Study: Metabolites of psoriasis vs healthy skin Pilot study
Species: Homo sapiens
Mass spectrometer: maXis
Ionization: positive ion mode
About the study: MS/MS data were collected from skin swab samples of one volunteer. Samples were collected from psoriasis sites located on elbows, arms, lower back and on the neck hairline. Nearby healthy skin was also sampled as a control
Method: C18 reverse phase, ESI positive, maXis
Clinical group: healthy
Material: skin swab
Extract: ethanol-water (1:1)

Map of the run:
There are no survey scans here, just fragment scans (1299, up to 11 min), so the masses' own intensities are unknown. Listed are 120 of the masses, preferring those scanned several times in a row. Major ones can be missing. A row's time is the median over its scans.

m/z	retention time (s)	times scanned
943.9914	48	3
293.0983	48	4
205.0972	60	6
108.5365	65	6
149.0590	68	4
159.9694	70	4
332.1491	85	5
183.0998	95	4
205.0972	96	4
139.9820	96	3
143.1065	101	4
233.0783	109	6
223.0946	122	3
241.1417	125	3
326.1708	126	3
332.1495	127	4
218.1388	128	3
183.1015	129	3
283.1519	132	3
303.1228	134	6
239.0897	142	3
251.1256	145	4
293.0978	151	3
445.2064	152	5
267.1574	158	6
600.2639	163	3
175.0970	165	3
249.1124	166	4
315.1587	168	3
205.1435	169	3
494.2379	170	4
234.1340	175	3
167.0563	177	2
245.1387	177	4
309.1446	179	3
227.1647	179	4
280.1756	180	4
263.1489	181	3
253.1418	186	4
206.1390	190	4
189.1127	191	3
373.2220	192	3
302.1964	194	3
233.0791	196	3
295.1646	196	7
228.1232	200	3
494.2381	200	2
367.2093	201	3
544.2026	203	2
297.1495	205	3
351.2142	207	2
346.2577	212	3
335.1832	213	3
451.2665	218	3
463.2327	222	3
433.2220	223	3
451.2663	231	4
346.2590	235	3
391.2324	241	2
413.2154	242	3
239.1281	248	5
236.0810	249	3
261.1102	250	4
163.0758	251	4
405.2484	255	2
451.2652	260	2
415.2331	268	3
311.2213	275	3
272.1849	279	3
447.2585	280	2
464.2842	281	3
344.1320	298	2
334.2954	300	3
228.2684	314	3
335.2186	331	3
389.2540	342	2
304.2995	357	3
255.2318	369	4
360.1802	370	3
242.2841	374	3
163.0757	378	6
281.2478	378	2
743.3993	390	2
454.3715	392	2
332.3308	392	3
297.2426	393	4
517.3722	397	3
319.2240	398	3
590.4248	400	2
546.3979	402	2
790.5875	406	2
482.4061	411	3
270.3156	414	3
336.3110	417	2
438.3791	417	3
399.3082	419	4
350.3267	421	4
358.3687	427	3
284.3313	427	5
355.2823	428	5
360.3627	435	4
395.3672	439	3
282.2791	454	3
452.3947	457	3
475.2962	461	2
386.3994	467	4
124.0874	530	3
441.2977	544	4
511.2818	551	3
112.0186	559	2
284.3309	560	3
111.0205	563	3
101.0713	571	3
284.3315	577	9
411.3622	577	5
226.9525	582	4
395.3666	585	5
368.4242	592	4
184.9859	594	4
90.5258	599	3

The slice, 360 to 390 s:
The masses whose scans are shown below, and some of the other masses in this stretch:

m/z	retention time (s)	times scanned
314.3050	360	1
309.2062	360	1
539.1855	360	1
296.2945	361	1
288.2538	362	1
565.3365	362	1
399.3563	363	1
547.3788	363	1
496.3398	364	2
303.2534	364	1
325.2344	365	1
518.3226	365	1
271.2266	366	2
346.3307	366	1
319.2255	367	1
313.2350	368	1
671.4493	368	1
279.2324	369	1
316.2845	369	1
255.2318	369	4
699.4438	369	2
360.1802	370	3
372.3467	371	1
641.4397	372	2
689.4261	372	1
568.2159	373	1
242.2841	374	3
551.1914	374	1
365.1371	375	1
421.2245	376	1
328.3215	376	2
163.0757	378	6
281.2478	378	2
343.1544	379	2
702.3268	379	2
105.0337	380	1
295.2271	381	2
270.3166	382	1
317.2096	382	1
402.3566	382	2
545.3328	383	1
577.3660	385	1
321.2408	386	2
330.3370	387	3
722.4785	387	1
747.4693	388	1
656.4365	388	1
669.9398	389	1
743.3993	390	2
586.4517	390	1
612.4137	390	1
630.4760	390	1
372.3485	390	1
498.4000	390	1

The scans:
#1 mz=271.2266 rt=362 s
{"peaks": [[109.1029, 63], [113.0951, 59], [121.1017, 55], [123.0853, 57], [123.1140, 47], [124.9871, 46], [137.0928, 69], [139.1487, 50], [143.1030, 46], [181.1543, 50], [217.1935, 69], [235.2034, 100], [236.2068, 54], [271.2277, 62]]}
Tentative composition C16H31O3+. This scan alone may not settle the call. Much of the strong signal is not assigned to this ion.

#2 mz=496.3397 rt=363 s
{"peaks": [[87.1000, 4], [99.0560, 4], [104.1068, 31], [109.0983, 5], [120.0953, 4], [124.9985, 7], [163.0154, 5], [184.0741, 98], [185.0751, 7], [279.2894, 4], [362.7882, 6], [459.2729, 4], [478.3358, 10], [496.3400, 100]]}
LPC 16:0, C24H50NO7P, [M+H]+; lysophosphatidylcholine by its class-specific fragments. The spectrum gives chain length, not branching or attachment site.
Fragment ions: 104.1068 C5H14NO+; 163.0154 C5H8O4P+; 184.0741 C5H15NO4P+; 496.3400 precursor

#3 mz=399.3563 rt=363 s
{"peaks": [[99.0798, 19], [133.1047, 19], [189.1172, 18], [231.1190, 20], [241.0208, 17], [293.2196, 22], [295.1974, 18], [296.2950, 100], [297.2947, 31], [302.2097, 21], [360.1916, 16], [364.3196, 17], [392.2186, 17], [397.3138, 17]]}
Precursor loses H2O + NH3 to 364.3196.

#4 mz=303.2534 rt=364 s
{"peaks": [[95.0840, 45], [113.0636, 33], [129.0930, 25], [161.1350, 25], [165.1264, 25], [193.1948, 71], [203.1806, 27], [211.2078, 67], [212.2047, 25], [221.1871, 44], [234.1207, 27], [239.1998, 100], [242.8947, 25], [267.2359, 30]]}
The ion is C17H35O4+. Much of the strong signal is not assigned to this ion.

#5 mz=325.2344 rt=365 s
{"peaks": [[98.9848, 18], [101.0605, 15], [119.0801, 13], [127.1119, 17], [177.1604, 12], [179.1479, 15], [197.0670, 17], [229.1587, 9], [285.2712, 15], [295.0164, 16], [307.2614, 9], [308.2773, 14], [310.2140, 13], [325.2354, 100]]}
The ion is C17H34NaO4+. This ion alone may not settle the call.

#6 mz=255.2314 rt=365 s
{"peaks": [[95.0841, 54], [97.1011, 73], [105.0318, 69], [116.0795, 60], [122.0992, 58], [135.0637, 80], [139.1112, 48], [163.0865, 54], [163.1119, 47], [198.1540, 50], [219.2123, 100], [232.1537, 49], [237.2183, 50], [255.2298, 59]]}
Fragments with one fitting formula: 97.1011 C7H13+.

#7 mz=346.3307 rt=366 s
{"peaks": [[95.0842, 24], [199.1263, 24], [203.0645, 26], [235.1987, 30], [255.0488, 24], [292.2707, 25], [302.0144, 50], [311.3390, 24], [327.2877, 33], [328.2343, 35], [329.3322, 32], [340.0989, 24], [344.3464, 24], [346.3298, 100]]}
Tentative composition C20H44NO3+. This scan alone may not settle the call. Much of the strong signal is not assigned to this ion.

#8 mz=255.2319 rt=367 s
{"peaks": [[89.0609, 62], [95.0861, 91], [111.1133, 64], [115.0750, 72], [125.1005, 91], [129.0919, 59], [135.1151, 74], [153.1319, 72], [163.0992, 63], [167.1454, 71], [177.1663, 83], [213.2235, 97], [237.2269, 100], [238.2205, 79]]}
C16H31O2+; most likely C16H30O2 as [M+H]+. No structure assigned. Much of the strong signal is not assigned to this ion.

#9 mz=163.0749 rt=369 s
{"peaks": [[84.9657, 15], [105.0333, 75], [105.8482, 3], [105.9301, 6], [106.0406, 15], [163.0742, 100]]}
Tentative composition C10H11O2+. This scan alone may not settle the call. Confidence 0.64.
Fragment ions: 105.0333 C7H5O+ (loss of C3H6O); 106.0406 C7H6O+•; 163.0742 precursor
Possible structures for C10H10O2 [M+H]+ (probability): Benzoylacetone, CC(=O)CC(=O)c1ccccc1: 0.22; Allyl benzoate, C=CCOC(=O)c1ccccc1: 0.10; none of these: 0.68

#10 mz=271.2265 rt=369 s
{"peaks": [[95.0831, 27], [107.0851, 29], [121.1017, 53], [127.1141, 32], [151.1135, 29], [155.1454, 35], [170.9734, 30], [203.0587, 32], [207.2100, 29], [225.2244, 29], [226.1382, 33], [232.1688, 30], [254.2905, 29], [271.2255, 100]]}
Tentative composition C16H31O3+.

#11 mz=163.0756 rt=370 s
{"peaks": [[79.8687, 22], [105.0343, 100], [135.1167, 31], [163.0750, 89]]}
The ion is C10H11O2+. This scan alone may not settle the call. Confidence 0.98.
Fragment ions: 105.0343 C7H5O+ (loss of C3H6O); 163.0750 precursor
Possible structures for C10H10O2 [M+H]+ (probability): Benzoylacetone, CC(=O)CC(=O)c1ccccc1: 0.37; Allyl benzoate, C=CCOC(=O)c1ccccc1: 0.16; none of these: 0.47

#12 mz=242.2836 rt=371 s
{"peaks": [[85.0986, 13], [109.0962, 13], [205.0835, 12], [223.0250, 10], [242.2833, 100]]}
The ion is C16H36N+. This scan alone may not settle the call.

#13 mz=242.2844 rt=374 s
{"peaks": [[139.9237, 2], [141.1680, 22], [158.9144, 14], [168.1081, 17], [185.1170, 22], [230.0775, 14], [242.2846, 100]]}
The ion is C16H36N+.

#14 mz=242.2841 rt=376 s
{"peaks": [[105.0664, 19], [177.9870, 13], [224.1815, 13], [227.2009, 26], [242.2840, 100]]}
Tentative composition C16H36N+.

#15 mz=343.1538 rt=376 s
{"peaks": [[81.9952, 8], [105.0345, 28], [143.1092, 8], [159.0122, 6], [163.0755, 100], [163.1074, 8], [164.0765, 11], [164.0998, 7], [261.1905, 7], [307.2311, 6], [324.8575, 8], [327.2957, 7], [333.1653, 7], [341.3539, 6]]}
Likely Di(propylene glycol) dibenzoate, CC(COCC(C)OC(=O)c1ccccc1)OC(=O)c1ccccc1 or a close isomer (C20H22O5, [M+H]+). Confidence 0.74.
Fragment ions: 105.0345 C7H5O+; 163.0755 C10H11O2+ (loss of C10H12O3)
Possible structures for C20H22O5 [M+H]+ (probability): Di(propylene glycol) dibenzoate, CC(COCC(C)OC(=O)c1ccccc1)OC(=O)c1ccccc1: 0.43; 2-(2-benzoyloxypropoxy)propyl benzoate, CC(COC(=O)c1ccccc1)OCC(C)OC(=O)c1ccccc1: 0.04; 3-(3-benzoyloxypropoxy)propyl benzoate, O=C(OCCCOCCCOC(=O)c1ccccc1)c1ccccc1: 0.04; none of these: 0.49

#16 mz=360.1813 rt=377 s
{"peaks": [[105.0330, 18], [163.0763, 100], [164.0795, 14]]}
The ion is C20H26NO5+. This scan alone may not settle the call. Confidence 0.92.
Fragment ions: 105.0330 C7H5O+; 163.0763 C10H11O2+ (loss of C10H15NO3)

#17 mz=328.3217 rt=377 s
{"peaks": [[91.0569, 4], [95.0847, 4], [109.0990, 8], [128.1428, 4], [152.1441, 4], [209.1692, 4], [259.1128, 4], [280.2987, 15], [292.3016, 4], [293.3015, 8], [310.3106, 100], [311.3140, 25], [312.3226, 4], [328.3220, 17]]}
C20H42NO2+; most likely C20H41NO2 as [M+H]+. No structure assigned. Confidence 0.83.
Fragment ions: 95.0847 C7H11+; 280.2987 C19H38N+ (loss of CH4O2); 310.3106 C20H40NO+ (loss of H2O); 328.3220 precursor
Possible structures for C20H41NO2 [M+H]+ (probability): N,N-Dimethylsphingosine, CCCCCCCCCCCCCC=CC(O)C(CO)N(C)C: 0.10; 2-(methylamino)nonadec-4-ene-1,3-diol, CCCCCCCCCCCCCCC=CC(O)C(CO)NC: 0.03; none of these: 0.87

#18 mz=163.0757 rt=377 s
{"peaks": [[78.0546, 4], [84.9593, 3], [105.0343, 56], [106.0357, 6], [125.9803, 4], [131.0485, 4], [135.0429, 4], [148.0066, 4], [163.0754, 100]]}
The ion is C10H11O2+. This scan alone may not settle the call. Confidence 0.98.
Fragment ions: 105.0343 C7H5O+ (loss of C3H6O); 131.0485 C9H7O+ (loss of CH4O); 163.0754 precursor
Possible structures for C10H10O2 [M+H]+ (probability): Benzoylacetone, CC(=O)CC(=O)c1ccccc1: 0.37; Allyl benzoate, C=CCOC(=O)c1ccccc1: 0.16; none of these: 0.47

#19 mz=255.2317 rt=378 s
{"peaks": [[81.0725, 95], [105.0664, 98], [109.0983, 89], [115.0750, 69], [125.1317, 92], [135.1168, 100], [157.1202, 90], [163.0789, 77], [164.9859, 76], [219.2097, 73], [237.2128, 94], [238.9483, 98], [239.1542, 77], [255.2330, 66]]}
Tentative composition C16H31O2+. Much of the strong signal is not assigned to this ion.

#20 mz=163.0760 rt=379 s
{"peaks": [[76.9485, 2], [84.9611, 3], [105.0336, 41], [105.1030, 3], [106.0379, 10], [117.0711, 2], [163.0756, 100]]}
The ion is C10H11O2+. This scan alone may not settle the call. Confidence 0.93.
Fragment ions: 105.0336 C7H5O+ (loss of C3H6O); 163.0756 precursor
Possible structures for C10H10O2 [M+H]+ (probability): Benzoylacetone, CC(=O)CC(=O)c1ccccc1: 0.33; Allyl benzoate, C=CCOC(=O)c1ccccc1: 0.14; none of these: 0.53

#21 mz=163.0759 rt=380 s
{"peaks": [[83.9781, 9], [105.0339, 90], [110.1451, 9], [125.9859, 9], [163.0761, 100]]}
C10H11O2+; most likely C10H10O2 as [M+H]+. No structure assigned. Confidence 0.75.
Fragment ions: 105.0339 C7H5O+ (loss of C3H6O); 163.0761 precursor
Possible structures for C10H10O2 [M+H]+ (probability): 1-hexa-1,3,5-triynoxybutan-2-ol, C#CC#CC#COCC(O)CC: 0.26; Allyl benzoate, C=CCOC(=O)c1ccccc1: 0.13; 1-(7-methoxycyclohepta-1,3,4,6-tetraen-1-yl)ethanone, COC1=CC=C=CC=C1C(C)=O: 0.10; none of these: 0.51

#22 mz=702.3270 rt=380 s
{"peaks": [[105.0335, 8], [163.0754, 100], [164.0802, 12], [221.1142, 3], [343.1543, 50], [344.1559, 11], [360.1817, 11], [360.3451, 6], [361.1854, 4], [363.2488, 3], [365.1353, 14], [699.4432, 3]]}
Comes out with scan 15, and together they fit one molecule, C20H22O5, as [M+H]+ there and [2M+NH4]+ here. Tentatively Di(propylene glycol) dibenzoate, CC(COCC(C)OC(=O)c1ccccc1)OC(=O)c1ccccc1 (C20H22O5, [2M+NH4]+). This ion alone may not settle the call. Confidence 0.52.
Fragment ions: 105.0335 C7H5O+; 163.0754 C10H11O2+; 343.1543 C20H23O5+; 360.1817 C20H26NO5+

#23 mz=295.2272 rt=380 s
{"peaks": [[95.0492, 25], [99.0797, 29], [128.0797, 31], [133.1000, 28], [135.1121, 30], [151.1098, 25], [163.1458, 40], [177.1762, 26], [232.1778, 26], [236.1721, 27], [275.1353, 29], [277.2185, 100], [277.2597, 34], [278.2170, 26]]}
Fragments with one fitting formula: 95.0492 C6H7O+.

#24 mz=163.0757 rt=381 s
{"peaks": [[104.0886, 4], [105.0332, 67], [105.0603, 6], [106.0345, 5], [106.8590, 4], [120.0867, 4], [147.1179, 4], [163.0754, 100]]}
C10H11O2+; most likely C10H10O2 as [M+H]+. No structure assigned. Confidence 0.97.
Fragment ions: 105.0332 C7H5O+ (loss of C3H6O); 163.0754 precursor
Possible structures for C10H10O2 [M+H]+ (probability): Allyl benzoate, C=CCOC(=O)c1ccccc1: 0.27; Benzoylacetone, CC(=O)CC(=O)c1ccccc1: 0.14; 1-(7-methoxycyclohepta-1,3,4,6-tetraen-1-yl)ethanone, COC1=CC=C=CC=C1C(C)=O: 0.06; none of these: 0.53

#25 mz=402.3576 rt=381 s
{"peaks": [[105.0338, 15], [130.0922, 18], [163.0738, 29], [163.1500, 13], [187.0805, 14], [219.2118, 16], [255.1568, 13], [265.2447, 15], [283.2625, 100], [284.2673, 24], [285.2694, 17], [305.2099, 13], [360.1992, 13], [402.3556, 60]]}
Tentative composition C23H48NO4+.

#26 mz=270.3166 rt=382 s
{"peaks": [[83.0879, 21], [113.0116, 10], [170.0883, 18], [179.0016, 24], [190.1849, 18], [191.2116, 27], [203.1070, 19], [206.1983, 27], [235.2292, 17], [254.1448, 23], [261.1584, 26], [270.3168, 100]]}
Tentative composition C18H40N+. This scan alone may not settle the call. Much of the strong signal is not assigned to this ion.

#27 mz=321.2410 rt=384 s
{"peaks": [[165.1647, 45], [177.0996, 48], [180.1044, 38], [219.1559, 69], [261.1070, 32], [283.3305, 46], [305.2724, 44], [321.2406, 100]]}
Tentative composition C18H34NaO3+. This ion alone may not settle the call. Much of the strong signal is not assigned to this ion.

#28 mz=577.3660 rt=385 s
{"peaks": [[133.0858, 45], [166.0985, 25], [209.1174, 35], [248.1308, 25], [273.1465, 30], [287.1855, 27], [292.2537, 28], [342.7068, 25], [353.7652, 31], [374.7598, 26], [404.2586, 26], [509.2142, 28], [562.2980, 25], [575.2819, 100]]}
Fragments with one fitting formula: 133.0858 C6H13O3+.

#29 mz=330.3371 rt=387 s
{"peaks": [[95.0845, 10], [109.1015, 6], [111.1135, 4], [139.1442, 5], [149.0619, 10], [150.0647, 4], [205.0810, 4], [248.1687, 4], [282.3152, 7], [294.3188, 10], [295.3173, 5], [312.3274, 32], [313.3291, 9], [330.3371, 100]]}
The ion is C20H44NO2+.

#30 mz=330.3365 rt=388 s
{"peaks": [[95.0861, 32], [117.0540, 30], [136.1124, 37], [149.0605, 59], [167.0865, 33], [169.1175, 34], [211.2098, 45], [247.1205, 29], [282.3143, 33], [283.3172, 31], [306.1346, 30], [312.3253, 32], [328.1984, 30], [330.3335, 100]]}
Precursor loses H2O to 312.3253. Fragments with one fitting formula: 117.0540 C5H9O3+, 95.0861 C7H11+.

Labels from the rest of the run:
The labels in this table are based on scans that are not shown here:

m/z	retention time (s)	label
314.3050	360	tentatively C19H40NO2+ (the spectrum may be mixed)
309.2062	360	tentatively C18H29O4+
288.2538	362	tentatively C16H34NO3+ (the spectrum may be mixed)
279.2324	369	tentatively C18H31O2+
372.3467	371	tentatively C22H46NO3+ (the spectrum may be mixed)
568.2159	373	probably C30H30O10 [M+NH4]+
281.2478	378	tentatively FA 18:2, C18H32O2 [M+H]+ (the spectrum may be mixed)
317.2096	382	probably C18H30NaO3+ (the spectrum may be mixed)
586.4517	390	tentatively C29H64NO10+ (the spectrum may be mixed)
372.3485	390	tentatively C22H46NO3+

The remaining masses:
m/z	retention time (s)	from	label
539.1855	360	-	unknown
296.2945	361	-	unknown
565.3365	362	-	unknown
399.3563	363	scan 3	unknown
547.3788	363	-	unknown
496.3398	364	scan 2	LPC 16:0, C24H50NO7P [M+H]+
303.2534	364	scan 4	probably C17H35O4+ (the spectrum may be mixed)
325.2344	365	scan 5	probably C17H34NaO4+
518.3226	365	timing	probably [M+Na]+ of the molecule that gives 496.3398 (LPC 16:0)
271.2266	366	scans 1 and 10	tentatively C16H31O3+ (the spectrum may be mixed)
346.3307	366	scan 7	tentatively C20H44NO3+ (the spectrum may be mixed)
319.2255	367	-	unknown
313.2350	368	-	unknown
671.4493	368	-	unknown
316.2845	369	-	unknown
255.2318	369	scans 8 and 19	probably C16H30O2 [M+H]+ (the spectrum may be mixed)
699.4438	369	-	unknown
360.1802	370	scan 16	probably C20H26NO5+
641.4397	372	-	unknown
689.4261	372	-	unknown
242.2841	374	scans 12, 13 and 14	probably C16H36N+
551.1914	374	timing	probably [M+H]+ of the molecule that gives 568.2159 (C30H30O10)
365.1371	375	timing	probably [M+Na]+ of the molecule that gives 343.1544 (likely Di(propylene glycol) dibenzoate or an isomer), usually a lab contaminant
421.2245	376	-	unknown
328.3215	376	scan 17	probably C20H41NO2 [M+H]+
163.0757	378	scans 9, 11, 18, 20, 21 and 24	probably C10H10O2 [M+H]+
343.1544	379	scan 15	likely Di(propylene glycol) dibenzoate or an isomer, C20H22O5 [M+H]+, usually a lab contaminant
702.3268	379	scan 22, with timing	probably [2M+NH4]+ of the molecule that gives 343.1544 (likely Di(propylene glycol) dibenzoate or an isomer), usually a lab contaminant
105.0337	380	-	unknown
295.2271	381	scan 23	unknown
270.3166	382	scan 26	tentatively C18H40N+ (the spectrum may be mixed)
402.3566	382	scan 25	tentatively C23H48NO4+
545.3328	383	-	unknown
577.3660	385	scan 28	unknown
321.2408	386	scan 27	tentatively C18H34NaO3+ (the spectrum may be mixed)
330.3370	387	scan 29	probably C20H44NO2+
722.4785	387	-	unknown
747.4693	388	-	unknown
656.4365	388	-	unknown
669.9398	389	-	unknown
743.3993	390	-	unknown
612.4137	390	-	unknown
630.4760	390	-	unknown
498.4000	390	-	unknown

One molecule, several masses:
- At 364 s, 2 masses probably come from one molecule, LPC 16:0 (C24H50NO7P): 496.3398 [M+H]+ and 518.3226 [M+Na]+.
- At 373 s, 2 masses probably come from one molecule, C30H30O10: 568.2159 [M+NH4]+ and 551.1914 [M+H]+.
- At 379 s, 3 masses probably come from one molecule, likely Di(propylene glycol) dibenzoate or an isomer (C20H22O5), usually a lab contaminant: 343.1544 [M+H]+, 365.1371 [M+Na]+ and 702.3268 [2M+NH4]+.